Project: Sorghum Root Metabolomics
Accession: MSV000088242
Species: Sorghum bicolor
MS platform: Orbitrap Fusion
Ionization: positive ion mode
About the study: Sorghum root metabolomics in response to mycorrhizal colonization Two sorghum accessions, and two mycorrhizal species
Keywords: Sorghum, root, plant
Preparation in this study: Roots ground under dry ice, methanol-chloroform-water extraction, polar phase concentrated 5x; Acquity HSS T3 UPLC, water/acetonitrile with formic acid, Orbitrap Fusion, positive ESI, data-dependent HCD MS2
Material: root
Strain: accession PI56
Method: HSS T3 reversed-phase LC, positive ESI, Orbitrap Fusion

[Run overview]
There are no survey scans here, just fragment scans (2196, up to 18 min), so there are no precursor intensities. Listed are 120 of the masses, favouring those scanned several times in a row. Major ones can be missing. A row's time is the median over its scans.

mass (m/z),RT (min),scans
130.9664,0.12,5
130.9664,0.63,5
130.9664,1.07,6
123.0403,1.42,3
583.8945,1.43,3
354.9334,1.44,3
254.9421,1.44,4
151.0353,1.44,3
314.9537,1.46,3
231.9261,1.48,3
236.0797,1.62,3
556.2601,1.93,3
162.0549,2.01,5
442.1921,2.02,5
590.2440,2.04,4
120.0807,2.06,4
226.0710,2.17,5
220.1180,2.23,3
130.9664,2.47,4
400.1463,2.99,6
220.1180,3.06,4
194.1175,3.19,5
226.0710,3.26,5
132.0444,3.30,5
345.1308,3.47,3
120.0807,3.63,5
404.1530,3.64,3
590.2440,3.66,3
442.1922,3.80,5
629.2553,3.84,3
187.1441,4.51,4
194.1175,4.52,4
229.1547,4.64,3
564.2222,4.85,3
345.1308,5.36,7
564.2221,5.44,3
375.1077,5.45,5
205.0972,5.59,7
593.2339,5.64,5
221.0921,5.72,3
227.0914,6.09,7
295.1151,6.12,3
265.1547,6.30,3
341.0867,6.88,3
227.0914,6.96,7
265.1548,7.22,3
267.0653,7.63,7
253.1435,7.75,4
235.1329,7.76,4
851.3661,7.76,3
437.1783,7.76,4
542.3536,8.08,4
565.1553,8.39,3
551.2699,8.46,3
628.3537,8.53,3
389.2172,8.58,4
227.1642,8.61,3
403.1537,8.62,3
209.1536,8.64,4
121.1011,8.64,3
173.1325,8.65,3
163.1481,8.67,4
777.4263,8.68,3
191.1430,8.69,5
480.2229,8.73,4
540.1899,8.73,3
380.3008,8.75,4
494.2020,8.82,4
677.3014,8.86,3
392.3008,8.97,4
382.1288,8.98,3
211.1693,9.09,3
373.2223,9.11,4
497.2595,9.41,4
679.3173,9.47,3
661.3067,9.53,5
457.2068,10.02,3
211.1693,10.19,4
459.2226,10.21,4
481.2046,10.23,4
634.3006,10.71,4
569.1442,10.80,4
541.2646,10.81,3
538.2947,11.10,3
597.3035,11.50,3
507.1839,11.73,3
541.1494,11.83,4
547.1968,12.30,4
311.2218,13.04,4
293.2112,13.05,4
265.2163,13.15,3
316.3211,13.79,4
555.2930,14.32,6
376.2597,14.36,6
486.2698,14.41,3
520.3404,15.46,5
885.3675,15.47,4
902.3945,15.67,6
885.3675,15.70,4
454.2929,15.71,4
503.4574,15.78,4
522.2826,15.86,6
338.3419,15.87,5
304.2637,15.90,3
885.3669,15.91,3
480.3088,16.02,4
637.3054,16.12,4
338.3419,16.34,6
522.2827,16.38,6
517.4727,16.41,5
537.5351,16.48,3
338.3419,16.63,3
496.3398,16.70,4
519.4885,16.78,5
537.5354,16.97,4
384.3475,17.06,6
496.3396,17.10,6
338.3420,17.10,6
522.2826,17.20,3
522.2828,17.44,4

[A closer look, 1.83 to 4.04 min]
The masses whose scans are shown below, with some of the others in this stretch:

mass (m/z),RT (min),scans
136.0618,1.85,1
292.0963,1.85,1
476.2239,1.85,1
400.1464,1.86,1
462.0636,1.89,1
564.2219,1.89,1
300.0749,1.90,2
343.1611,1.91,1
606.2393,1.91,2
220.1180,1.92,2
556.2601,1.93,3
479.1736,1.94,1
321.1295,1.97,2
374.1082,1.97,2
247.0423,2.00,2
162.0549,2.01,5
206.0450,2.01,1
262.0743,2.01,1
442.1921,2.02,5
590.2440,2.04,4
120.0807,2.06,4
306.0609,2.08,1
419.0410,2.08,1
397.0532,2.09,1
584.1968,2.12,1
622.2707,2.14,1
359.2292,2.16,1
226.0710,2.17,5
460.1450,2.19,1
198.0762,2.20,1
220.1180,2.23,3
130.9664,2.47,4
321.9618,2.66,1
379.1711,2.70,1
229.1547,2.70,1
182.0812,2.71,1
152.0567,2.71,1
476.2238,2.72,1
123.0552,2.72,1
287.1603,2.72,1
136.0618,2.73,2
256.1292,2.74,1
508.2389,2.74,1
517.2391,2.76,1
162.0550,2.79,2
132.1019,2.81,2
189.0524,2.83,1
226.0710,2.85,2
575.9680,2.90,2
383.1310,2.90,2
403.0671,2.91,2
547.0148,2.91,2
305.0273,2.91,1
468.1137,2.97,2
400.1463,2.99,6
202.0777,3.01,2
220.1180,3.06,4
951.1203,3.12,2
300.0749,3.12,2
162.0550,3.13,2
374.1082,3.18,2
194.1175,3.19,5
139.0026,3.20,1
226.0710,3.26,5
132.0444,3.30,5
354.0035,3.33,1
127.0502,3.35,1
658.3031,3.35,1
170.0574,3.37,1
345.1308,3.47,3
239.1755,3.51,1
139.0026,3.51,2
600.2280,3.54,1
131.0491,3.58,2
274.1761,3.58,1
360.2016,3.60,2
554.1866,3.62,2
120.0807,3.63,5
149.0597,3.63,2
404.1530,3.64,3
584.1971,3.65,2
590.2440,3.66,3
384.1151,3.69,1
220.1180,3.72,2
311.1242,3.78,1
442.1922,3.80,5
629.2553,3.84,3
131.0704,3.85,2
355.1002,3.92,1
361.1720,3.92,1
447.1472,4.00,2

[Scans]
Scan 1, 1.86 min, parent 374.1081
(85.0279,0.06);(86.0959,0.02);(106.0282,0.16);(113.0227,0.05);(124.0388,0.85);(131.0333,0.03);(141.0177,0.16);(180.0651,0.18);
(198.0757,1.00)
Composition C15H20NO10+; not identified further. Confidence 1.00. Likely class: Organooxygen compounds.
Assigned peaks:
  m/z 198.0757 C9H12NO4+ loss of C6H8O6
  m/z 180.0651 C9H10NO3+ loss of C6H10O7
  m/z 141.0177 C6H5O4+
  m/z 124.0388 C6H6NO2+
  m/z 113.0227 C5H5O3+
  m/z 106.0282 C6H4NO+
  m/z 85.0279 C4H5O2+

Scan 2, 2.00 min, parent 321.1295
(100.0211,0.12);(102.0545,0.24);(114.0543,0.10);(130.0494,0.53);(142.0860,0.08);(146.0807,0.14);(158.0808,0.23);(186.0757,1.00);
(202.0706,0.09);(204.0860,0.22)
C12H21N2O8+; most likely C12H20N2O8 as [M+H]+. No structure assigned. Confidence 0.97. Likely class: Carboxylic acids and derivatives.
Assigned peaks:
  m/z 204.0860 C8H14NO5+ loss of C4H7NO3
  m/z 202.0706 C8H12NO5+ loss of C4H9NO3
  m/z 186.0757 C8H12NO4+ loss of C4H9NO4
  m/z 158.0808 C7H12NO3+ loss of C5H9NO5
  m/z 146.0807 C6H12NO3+ loss of C6H9NO5
  m/z 142.0860 C7H12NO2+ loss of C5H9NO6
  m/z 130.0494 C5H8NO3+ loss of C7H13NO5
  m/z 114.0543 C5H8NO2+
  m/z 102.0545 C4H8NO2+
Possible structures for C12H20N2O8 [M+H]+ (probability):
  3-epi-3-hydroxy-2'-deoxymugineic acid, O=C(O)C(O)CCNC(CCN1CC(O)C1C(=O)O)C(=O)O, p=0.14
  other, p=0.86

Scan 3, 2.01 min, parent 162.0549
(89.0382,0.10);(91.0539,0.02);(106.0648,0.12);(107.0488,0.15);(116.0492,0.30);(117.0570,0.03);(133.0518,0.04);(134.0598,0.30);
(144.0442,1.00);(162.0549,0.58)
Composition C9H8NO2+; not identified further. Confidence 1.00.
Assigned peaks:
  m/z 162.0549 C9H8NO2+ (precursor)
  m/z 144.0442 C9H6NO+ loss of H2O
  m/z 134.0598 C8H8NO+ loss of CO
  m/z 116.0492 C8H6N+ loss of CH2O2
  m/z 107.0488 C7H7O+ loss of C2HNO
  m/z 106.0648 C7H8N+ loss of C2O2
  m/z 89.0382 C7H5+ loss of C2H3NO2

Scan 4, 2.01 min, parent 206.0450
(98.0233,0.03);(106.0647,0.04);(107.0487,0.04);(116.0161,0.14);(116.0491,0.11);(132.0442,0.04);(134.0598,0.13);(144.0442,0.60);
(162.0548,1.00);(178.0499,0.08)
C10H8NO4+; most likely C10H7NO4 as [M+H]+. No structure assigned. Confidence 0.98. Likely class: Quinolines and derivatives.
Assigned peaks:
  m/z 178.0499 C9H8NO3+ loss of CO
  m/z 162.0548 C9H8NO2+ loss of CO2
  m/z 144.0442 C9H6NO+ loss of CH2O3
  m/z 134.0598 C8H8NO+ loss of C2O3
  m/z 116.0491 C8H6N+ loss of C2H2O4
  m/z 107.0487 C7H7O+ loss of C3HNO3

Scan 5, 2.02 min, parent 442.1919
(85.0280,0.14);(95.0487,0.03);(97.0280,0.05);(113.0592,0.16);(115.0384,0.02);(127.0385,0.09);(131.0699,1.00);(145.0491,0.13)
C17H32NO12+; most likely C17H28O12 as [M+NH4]+. No structure assigned. Confidence 0.99.
Assigned peaks:
  m/z 145.0491 C6H9O4+
  m/z 131.0699 C6H11O3+
  m/z 127.0385 C6H7O3+
  m/z 113.0592 C6H9O2+
  m/z 97.0280 C5H5O2+
  m/z 85.0280 C4H5O2+

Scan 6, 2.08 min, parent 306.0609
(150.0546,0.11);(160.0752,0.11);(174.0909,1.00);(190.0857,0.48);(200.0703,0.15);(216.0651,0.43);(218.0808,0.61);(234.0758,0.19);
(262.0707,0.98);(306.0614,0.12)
Best formula C14H11NO7 as [M+H]+; not identified further.
Assigned peaks:
  m/z 306.0614 C14H12NO7+ (precursor)
  m/z 262.0707 C13H12NO5+ loss of CO2
  m/z 234.0758 C12H12NO4+ loss of C2O3
  m/z 218.0808 C12H12NO3+ loss of C2O4
  m/z 216.0651 C12H10NO3+ loss of C2H2O4
  m/z 200.0703 C12H10NO2+ loss of C2H2O5
  m/z 190.0857 C11H12NO2+ loss of C3O5
  m/z 174.0909 C11H12NO+ loss of C3O6
  m/z 160.0752 C10H10NO+ loss of C4H2O6
  m/z 150.0546 C8H8NO2+ loss of C6H4O5

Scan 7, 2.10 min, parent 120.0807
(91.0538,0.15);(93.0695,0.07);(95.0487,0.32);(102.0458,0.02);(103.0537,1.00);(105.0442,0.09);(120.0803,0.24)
Composition C8H10N+; not identified further. May be an in-source fragment. Confidence 1.00.
Assigned peaks:
  m/z 120.0803 C8H10N+ (precursor)
  m/z 103.0537 C8H7+ loss of NH3
  m/z 93.0695 C7H9+ loss of HCN
  m/z 91.0538 C7H7+ loss of CH3N

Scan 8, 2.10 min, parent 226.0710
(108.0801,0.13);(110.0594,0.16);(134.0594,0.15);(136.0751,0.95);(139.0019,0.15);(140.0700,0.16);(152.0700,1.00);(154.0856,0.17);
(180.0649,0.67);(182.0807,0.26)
C10H12NO5+; most likely C10H11NO5 as [M+H]+. No structure assigned. Confidence 0.90.
Assigned peaks:
  m/z 182.0807 C9H12NO3+ loss of CO2
  m/z 180.0649 C9H10NO3+ loss of CH2O2
  m/z 154.0856 C8H12NO2+ loss of C2O3
  m/z 152.0700 C8H10NO2+ loss of C2H2O3
  m/z 140.0700 C7H10NO2+ loss of C3H2O3
  m/z 136.0751 C8H10NO+ loss of C2H2O4
  m/z 134.0594 C8H8NO+ loss of C2H4O4
  m/z 110.0594 C6H8NO+ loss of C4H4O4
  m/z 108.0801 C7H10N+ loss of C3H2O5

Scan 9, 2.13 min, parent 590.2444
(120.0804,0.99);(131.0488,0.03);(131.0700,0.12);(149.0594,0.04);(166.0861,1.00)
Composition C26H40NO14+; not identified further. Confidence 0.99. Likely class: Carboxylic acids and derivatives.
Assigned peaks:
  m/z 166.0861 C9H12NO2+
  m/z 149.0594 C9H9O2+
  m/z 131.0700 C6H11O3+
  m/z 120.0804 C8H10N+

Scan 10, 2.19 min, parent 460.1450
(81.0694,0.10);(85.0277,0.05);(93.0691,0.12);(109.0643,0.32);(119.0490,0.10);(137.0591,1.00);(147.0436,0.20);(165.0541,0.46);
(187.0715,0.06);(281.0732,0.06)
Formula only (level 4): ion C19H26NO12+; adduct uncertain.
Assigned peaks:
  m/z 165.0541 C9H9O3+
  m/z 147.0436 C9H7O2+
  m/z 137.0591 C8H9O2+
  m/z 119.0490 C8H7O+
  m/z 109.0643 C7H9O+
  m/z 93.0691 C7H9+
  m/z 85.0277 C4H5O2+
  m/z 81.0694 C6H9+

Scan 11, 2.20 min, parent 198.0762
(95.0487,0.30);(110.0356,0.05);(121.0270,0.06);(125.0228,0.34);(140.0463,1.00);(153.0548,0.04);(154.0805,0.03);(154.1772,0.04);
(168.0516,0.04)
Composition C9H12NO4+; not identified further. Confidence 1.00.
Assigned peaks:
  m/z 153.0548 C8H9O3+ loss of CH3NO
  m/z 140.0463 C7H8O3+•
  m/z 125.0228 C6H5O3+ loss of C3H7NO
  m/z 95.0487 C6H7O+ loss of C3H5NO3

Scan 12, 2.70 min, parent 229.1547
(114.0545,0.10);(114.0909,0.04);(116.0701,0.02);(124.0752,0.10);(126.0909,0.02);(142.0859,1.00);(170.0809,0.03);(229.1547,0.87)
Composition C11H21N2O3+; not identified further. Confidence 0.99.
Assigned peaks:
  m/z 229.1547 C11H21N2O3+ (precursor)
  m/z 142.0859 C7H12NO2+ loss of C4H9NO
  m/z 124.0752 C7H10NO+ loss of C4H11NO2
  m/z 114.0909 C6H12NO+ loss of C5H9NO2
  m/z 114.0545 C5H8NO2+ loss of C6H13NO
Possible structures (probability):
  Tmap, CC(C(=O)N1CCCC1C(=O)[O-])[N+](C)(C)C as [M]+, p=0.56
  C[N+](C)(C)CCC(=O)N1CCCC1C(=O)O as [M]+ (in silico), p=0.03
  other, p=0.41

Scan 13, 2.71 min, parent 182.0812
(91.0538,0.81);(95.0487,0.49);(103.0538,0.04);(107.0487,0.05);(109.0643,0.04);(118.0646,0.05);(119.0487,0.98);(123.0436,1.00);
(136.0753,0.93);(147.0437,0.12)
Tyrosine, C9H11NO3, [M+H]+, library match (level 2). SMILES NC(Cc1ccc(O)cc1)C(=O)O.
Assigned peaks:
  m/z 147.0437 C9H7O2+ loss of H2O + NH3
  m/z 136.0753 C8H10NO+ tyrosine immonium
  m/z 123.0436 C7H7O2+ loss of C2H5NO
  m/z 119.0487 C8H7O+ loss of CH5NO2
  m/z 118.0646 C8H8N+ loss of CH2O2 + H2O
  m/z 103.0538 C8H7+ loss of CH5NO3
  m/z 95.0487 C6H7O+ (*c1ccc(O)cc1)
  m/z 91.0538 C7H7+ benzyl/tropylium

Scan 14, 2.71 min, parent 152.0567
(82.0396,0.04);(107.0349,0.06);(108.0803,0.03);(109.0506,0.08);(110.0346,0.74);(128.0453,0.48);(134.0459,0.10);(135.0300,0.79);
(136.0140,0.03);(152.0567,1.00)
C5H5N5O, seen as [M+H]+. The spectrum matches guanine, Nc1nc(=O)c2[nH]cnc2[nH]1 (MSI level 2). Class: Imidazopyrimidines.
Assigned peaks:
  m/z 152.0567 C5H6N5O+ (precursor)
  m/z 135.0300 C5H3N4O+ loss of NH3
  m/z 134.0459 C5H4N5+ loss of H2O
  m/z 110.0346 C4H4N3O+ loss of CH2N2
  m/z 109.0506 C4H5N4+ loss of HNCO

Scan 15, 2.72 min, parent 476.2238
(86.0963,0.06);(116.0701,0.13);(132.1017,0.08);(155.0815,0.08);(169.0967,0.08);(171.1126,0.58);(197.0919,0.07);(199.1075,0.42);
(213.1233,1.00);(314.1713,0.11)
C20H34N3O10+; most likely C20H33N3O10 as [M+H]+. No structure assigned. Confidence 0.99.
Assigned peaks:
  m/z 314.1713 C16H26O6+•
  m/z 213.1233 C10H17N2O3+
  m/z 199.1075 C9H15N2O3+
  m/z 197.0919 C9H13N2O3+
  m/z 171.1126 C8H15N2O2+
  m/z 169.0967 C8H13N2O2+
  m/z 155.0815 C7H11N2O2+
  m/z 132.1017 C6H14NO2+
  m/z 116.0701 C5H10NO2+
  m/z 86.0963 C5H12N+
Possible structures for C20H33N3O10 [M+H]+ (probability):
  CC(OC1OC(CO)C(O)C(O)C1O)C(N)C(=O)N1CCCC1C(=O)N1CCCC1C(=O)O (in silico), p=0.16
  other, p=0.84

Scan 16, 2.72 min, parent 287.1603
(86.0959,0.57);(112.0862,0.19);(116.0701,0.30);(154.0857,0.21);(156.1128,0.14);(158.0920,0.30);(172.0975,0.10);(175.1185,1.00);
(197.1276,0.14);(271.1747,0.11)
Low-mass fragments fit 156.1128 C7H14N3O+, 154.0857 C8H12NO2+, 116.0701 C5H10NO2+, 112.0862 C5H10N3+, 86.0959 C5H12N+. Often a marker: 86.0959 (leucine or isoleucine immonium); isomers are possible.

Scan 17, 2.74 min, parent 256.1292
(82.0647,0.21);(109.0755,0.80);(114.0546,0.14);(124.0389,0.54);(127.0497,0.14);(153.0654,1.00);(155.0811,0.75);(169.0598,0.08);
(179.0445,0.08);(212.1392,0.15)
Ion formula probably C11H18N3O4+. Confidence 0.74.
Assigned peaks:
  m/z 212.1392 C10H18N3O2+ loss of CO2
  m/z 179.0445 C8H7N2O3+
  m/z 169.0598 C7H9N2O3+ loss of C4H9NO
  m/z 155.0811 C7H11N2O2+ loss of C4H7NO2
  m/z 153.0654 C7H9N2O2+ loss of C4H9NO2
  m/z 127.0497 C5H7N2O2+ loss of C6H11NO2
  m/z 124.0389 C6H6NO2+ loss of C5H12N2O2
  m/z 114.0546 C5H8NO2+ loss of C6H10N2O2
  m/z 109.0755 C6H9N2+ loss of C5H9NO4
  m/z 82.0647 C5H8N+ loss of C6H10N2O4

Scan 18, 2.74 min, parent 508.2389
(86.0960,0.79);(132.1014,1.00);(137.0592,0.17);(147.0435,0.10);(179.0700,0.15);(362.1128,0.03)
The ion is best explained as C22H38NO12+.
Assigned peaks:
  m/z 179.0700 C10H11O3+
  m/z 147.0435 C9H7O2+
  m/z 137.0592 C8H9O2+

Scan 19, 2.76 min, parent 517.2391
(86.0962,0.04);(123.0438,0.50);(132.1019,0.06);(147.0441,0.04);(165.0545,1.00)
Ranked ion formulas (unconfirmed): C23H37N2O11+ 0.51. Under C23H37N2O11+: assigned product ions: 165.0545 C9H9O3+, 147.0441 C9H7O2+, 132.1019 C6H14NO2+, 123.0438 C7H7O2+.

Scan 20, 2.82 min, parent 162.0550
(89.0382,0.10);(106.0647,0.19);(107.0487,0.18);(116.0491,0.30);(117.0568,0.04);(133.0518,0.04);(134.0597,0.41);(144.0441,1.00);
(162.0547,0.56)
C9H8NO2+; most likely C9H7NO2 as [M+H]+. No structure assigned. Confidence 0.95. Likely class: Quinolines and derivatives.
Assigned peaks:
  m/z 162.0547 C9H8NO2+ (precursor)
  m/z 144.0441 C9H6NO+ loss of H2O
  m/z 134.0597 C8H8NO+ loss of CO
  m/z 116.0491 C8H6N+ loss of CH2O2
  m/z 107.0487 C7H7O+ loss of C2HNO
  m/z 106.0647 C7H8N+ loss of C2O2
  m/z 89.0382 C7H5+ loss of C2H3NO2
Possible structures for C9H7NO2 [M+H]+ (probability):
  Quinoline-4,8-diol, Oc1ccnc2c(O)cccc12, p=0.06
  quinoline-2,6-diol, Oc1ccc2nc(O)ccc2c1, p=0.05
  1,5-isoquinolinediol, O=c1[nH]ccc2c(O)cccc12, p=0.04
  4,6-Dihydroxyquinoline, O=c1cc[nH]c2ccc(O)cc12, p=0.04
  other, p=0.81

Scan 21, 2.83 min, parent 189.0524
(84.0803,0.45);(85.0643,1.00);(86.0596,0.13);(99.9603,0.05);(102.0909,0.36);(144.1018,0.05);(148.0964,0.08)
Low-mass fragments fit 86.0596 C4H8NO+, 85.0643 C5H9O+, 84.0803 C5H10N+. Often a marker: 84.0803 (lysine or pipecolate immonium); isomers are possible.

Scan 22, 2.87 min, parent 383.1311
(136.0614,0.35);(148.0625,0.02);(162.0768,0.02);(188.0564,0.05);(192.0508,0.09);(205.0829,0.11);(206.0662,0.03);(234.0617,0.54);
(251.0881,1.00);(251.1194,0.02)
C14H19N6O7+; most likely C14H18N6O7 as [M+H]+. No structure assigned. Confidence 0.99. Likely class: Purine nucleosides.
Assigned peaks:
  m/z 251.0881 C9H11N6O3+ loss of C5H8O4
  m/z 234.0617 C9H8N5O3+ loss of C5H11NO4
  m/z 205.0829 C8H9N6O+ loss of C6H10O6
  m/z 192.0508 C7H6N5O2+ loss of C7H13NO5
  m/z 188.0564 C8H6N5O+ loss of C6H13NO6
  m/z 136.0614 C5H6N5+
Possible structures for C14H18N6O7 [M+H]+ (probability):
  NC(=O)CC(Nc1ncnc2c1ncn2C1OC(CO)C(O)C1O)C(=O)O (in silico), p=0.20
  NC(CC(=O)O)C(=O)Nc1ncnc2c1ncn2C1OC(CO)C(O)C1O, p=0.05
  other, p=0.75

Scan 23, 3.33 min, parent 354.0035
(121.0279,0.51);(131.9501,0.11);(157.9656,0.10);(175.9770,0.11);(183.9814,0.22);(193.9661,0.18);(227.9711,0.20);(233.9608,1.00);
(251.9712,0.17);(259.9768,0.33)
Reads as inorganic or metal-containing ion. Confidence 0.80.

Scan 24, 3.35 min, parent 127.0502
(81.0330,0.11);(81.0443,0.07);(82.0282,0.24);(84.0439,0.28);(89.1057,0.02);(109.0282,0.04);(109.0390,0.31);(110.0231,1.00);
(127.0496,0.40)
Likely Thymine, Cc1cnc(O)nc1O (C5H6N2O2, [M+H]+). Confidence 0.74. Likely class: Diazines.
Assigned peaks:
  m/z 127.0496 C5H7N2O2+ (precursor)
  m/z 110.0231 C5H4NO2+ loss of NH3
  m/z 109.0390 C5H5N2O+ loss of H2O
  m/z 84.0439 C4H6NO+ loss of HNCO
  m/z 82.0282 C4H4NO+ loss of CH3NO
  m/z 81.0443 C4H5N2+ loss of CH2O2
Possible structures for C5H6N2O2 [M+H]+ (probability):
  Thymine, Cc1cnc(O)nc1O, p=0.74
  other, p=0.26

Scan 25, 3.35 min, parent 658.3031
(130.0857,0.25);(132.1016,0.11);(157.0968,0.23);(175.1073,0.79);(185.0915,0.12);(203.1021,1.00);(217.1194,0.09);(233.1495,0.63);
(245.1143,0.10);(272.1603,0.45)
Low-mass fragments fit 157.0968 C7H13N2O2+, 132.1016 C6H14NO2+, 130.0857 C6H12NO2+.

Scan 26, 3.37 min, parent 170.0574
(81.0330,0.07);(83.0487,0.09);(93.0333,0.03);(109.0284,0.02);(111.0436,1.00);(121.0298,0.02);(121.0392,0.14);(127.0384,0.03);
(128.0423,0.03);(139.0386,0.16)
Low-mass fragments fit 139.0386 C7H7O3+, 111.0436 C6H7O2+, 81.0330 C5H5O+. Ranked ion formulas (unconfirmed): C4H13NO4P+ 0.35.

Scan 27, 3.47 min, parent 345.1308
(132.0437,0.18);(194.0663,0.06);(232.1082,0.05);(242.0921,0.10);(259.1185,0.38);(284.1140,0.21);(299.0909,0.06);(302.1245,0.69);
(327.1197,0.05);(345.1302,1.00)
Reads as calcium adduct ion (CaC11H26N2O6Na+). Confidence 0.56.

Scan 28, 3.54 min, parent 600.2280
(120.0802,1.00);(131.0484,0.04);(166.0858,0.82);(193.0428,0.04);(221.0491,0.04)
Ion formula probably C27H38NO14+. This scan alone may not settle the call. Confidence 0.74.
Assigned peaks:
  m/z 166.0858 C9H12NO2+
  m/z 131.0484 C9H7O+
  m/z 120.0802 C8H10N+

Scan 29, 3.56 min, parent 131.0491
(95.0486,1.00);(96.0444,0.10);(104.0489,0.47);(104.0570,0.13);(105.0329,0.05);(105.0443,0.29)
Composition C9H7O+; not identified further. This scan alone may not settle the call.

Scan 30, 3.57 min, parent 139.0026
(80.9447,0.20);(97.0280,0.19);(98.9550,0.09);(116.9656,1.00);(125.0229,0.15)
Reads as inorganic or metal-containing ion. Confidence 0.80.

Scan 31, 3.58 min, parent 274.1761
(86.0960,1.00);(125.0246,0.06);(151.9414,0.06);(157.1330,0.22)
C12H24N3O4+; most likely C12H23N3O4 as [M+H]+. No structure assigned. Confidence 0.89.
Assigned peaks:
  m/z 157.1330 C8H17N2O+ loss of C4H7NO3
  m/z 86.0960 C5H12N+ loss of C7H12N2O4
Possible structures for C12H23N3O4 [M+H]+ (probability):
  Ala-Leu-Ala, CC(C)CC(NC(=O)C(C)N)C(=O)NC(C)C(=O)O, p=0.37
  Leu-Ala-Ala, CC(C)CC(N)C(=O)NC(C)C(=O)NC(C)C(=O)O, p=0.18
  Ala-Ile-Ala, CCC(C)C(NC(=O)C(C)N)C(=O)NC(C)C(=O)O, p=0.10
  Ile-Ala-Ala, CCC(C)C(N)C(=O)NC(C)C(=O)NC(C)C(=O)O, p=0.06
  other, p=0.29

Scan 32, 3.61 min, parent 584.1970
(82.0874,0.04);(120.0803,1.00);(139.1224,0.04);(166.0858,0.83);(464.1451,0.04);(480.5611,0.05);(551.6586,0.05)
Low-mass fragments fit 166.0858 C9H12NO2+, 120.0803 C8H10N+. Often a marker: 120.0803 (phenylalanine immonium); isomers are possible.

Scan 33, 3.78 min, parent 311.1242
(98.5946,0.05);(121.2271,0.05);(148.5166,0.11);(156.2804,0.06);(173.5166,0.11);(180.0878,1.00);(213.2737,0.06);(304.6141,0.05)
Likely Glutamyltyrosine, NC(CCC(=O)NC(Cc1ccc(O)cc1)C(=O)O)C(=O)O (C14H18N2O6, [M+H]+). Confidence 0.83. Likely class: Carboxylic acids and derivatives. This scan alone may not settle the call.
Assigned peaks:
  m/z 180.0878 C9H12N2O2+•
Possible structures for C14H18N2O6 [M+H]+ (probability):
  Glutamyltyrosine, NC(CCC(=O)NC(Cc1ccc(O)cc1)C(=O)O)C(=O)O, p=0.83
  other, p=0.17

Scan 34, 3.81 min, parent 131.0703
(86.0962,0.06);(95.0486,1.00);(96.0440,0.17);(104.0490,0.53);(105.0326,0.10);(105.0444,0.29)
C6H11O3+; most likely C6H10O3 as [M+H]+. No structure assigned. Confidence 0.86.
Assigned peaks:
  m/z 95.0486 C6H7O+ loss of 2 H2O

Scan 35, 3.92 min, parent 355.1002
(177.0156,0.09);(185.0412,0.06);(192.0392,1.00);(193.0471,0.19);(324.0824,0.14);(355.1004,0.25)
[M+Na]+ of C14H20O9; a weak lead is Leonuriside A, COc1cc(O)cc(OC)c1OC1OC(CO)C(O)C(O)C1O or something close to it. Confidence 0.52. Likely class: Organooxygen compounds.
Assigned peaks:
  m/z 355.1004 C14H20NaO9+ (precursor)
  m/z 193.0471 C8H10NaO4+ loss of C6H10O5
  m/z 192.0392 C8H9NaO4+•
  m/z 185.0412 C6H10NaO5+ loss of C8H10O4
  m/z 177.0156 C7H6NaO4+ loss of C7H14O5
Possible structures for C14H20O9 [M+Na]+ (probability):
  Leonuriside A, COc1cc(O)cc(OC)c1OC1OC(CO)C(O)C(O)C1O, p=0.32
  Koaburaside, COc1cc(OC2OC(CO)C(O)C(O)C2O)cc(OC)c1O, p=0.16
  other, p=0.52

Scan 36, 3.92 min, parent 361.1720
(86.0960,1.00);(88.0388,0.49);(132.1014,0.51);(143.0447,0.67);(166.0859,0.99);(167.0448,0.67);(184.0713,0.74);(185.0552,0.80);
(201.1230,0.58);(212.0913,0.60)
Low-mass fragments fit 166.0859 C9H12NO2+, 143.0447 C5H7N2O3+, 132.1014 C6H14NO2+, 88.0388 C3H6NO2+, 86.0960 C5H12N+.

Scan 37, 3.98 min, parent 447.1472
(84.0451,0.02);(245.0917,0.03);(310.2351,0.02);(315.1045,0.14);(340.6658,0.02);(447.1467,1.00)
Ion formula probably C17H28NaO12+. Confidence 0.70.
Assigned peaks:
  m/z 447.1467 C17H28NaO12+ (precursor)
  m/z 315.1045 C12H20NaO8+ loss of C5H8O4

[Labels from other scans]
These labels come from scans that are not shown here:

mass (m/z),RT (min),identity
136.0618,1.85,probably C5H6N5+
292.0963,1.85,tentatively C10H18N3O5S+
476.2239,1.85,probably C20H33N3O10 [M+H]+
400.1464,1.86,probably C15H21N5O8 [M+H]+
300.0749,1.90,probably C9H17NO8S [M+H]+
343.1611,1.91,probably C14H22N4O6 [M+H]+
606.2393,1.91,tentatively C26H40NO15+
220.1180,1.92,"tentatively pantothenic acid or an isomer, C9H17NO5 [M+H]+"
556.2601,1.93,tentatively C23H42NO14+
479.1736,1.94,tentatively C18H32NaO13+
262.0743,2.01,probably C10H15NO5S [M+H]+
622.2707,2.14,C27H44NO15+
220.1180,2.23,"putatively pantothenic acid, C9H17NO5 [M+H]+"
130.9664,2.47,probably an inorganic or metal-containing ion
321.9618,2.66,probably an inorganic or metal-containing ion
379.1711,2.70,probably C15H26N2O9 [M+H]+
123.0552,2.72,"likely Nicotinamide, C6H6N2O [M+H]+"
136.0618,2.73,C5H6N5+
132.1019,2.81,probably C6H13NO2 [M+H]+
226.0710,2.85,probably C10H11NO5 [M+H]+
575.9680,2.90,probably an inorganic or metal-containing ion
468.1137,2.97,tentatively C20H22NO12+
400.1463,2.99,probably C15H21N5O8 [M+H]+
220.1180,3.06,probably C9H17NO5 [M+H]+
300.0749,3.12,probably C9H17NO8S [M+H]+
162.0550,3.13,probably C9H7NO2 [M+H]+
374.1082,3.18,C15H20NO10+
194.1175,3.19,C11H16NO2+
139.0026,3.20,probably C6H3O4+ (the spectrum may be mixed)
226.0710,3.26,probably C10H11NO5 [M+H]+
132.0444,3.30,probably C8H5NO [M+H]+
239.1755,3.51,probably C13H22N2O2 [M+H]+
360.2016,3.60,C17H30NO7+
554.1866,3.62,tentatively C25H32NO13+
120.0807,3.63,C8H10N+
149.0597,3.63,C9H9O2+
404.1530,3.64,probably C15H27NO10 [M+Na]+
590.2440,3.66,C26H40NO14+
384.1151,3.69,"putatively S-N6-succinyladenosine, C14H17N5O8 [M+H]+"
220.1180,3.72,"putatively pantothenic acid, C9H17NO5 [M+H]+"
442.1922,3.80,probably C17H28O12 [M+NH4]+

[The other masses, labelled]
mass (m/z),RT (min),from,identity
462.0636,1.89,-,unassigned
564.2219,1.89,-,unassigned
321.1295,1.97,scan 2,probably C12H20N2O8 [M+H]+
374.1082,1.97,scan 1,C15H20NO10+
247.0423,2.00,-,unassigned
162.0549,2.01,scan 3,C9H8NO2+
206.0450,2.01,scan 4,probably C10H7NO4 [M+H]+
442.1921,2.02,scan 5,probably C17H28O12 [M+NH4]+
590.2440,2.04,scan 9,C26H40NO14+
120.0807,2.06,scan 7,C8H10N+
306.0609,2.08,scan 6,probably C14H11NO7 [M+H]+
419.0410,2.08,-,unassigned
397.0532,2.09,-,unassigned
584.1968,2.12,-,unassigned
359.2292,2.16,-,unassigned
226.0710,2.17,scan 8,probably C10H11NO5 [M+H]+
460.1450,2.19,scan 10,C19H26NO12+
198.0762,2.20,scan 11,C9H12NO4+
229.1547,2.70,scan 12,C11H21N2O3+
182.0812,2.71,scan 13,"putatively Tyrosine, C9H11NO3 [M+H]+"
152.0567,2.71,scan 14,"putatively guanine, C5H5N5O [M+H]+"
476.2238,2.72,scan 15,probably C20H33N3O10 [M+H]+
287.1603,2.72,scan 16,unassigned
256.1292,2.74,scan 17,tentatively C11H18N3O4+
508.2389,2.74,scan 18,C22H38NO12+
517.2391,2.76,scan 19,unassigned
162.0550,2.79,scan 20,probably C9H7NO2 [M+H]+
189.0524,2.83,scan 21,unassigned
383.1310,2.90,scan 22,probably C14H18N6O7 [M+H]+
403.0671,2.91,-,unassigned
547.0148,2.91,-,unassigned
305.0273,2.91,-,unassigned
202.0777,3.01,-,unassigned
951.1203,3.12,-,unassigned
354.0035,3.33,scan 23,probably an inorganic or metal-containing ion
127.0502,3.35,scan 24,"likely Thymine, C5H6N2O2 [M+H]+"
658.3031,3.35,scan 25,unassigned
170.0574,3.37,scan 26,unassigned
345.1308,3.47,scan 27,probably a calcium adduct ion
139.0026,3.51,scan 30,probably an inorganic or metal-containing ion
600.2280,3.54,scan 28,tentatively C27H38NO14+
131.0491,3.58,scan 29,probably C9H7O+
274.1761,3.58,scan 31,probably C12H23N3O4 [M+H]+
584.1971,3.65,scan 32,unassigned
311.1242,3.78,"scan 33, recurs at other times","likely Glutamyltyrosine, C14H18N2O6 [M+H]+ (perhaps background, or a peak's tail)"
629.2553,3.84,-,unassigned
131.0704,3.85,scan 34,probably C6H10O3 [M+H]+
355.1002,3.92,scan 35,"tentatively Leonuriside A or an isomer, C14H20O9 [M+Na]+"
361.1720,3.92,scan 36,unassigned
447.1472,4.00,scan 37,tentatively C17H28NaO12+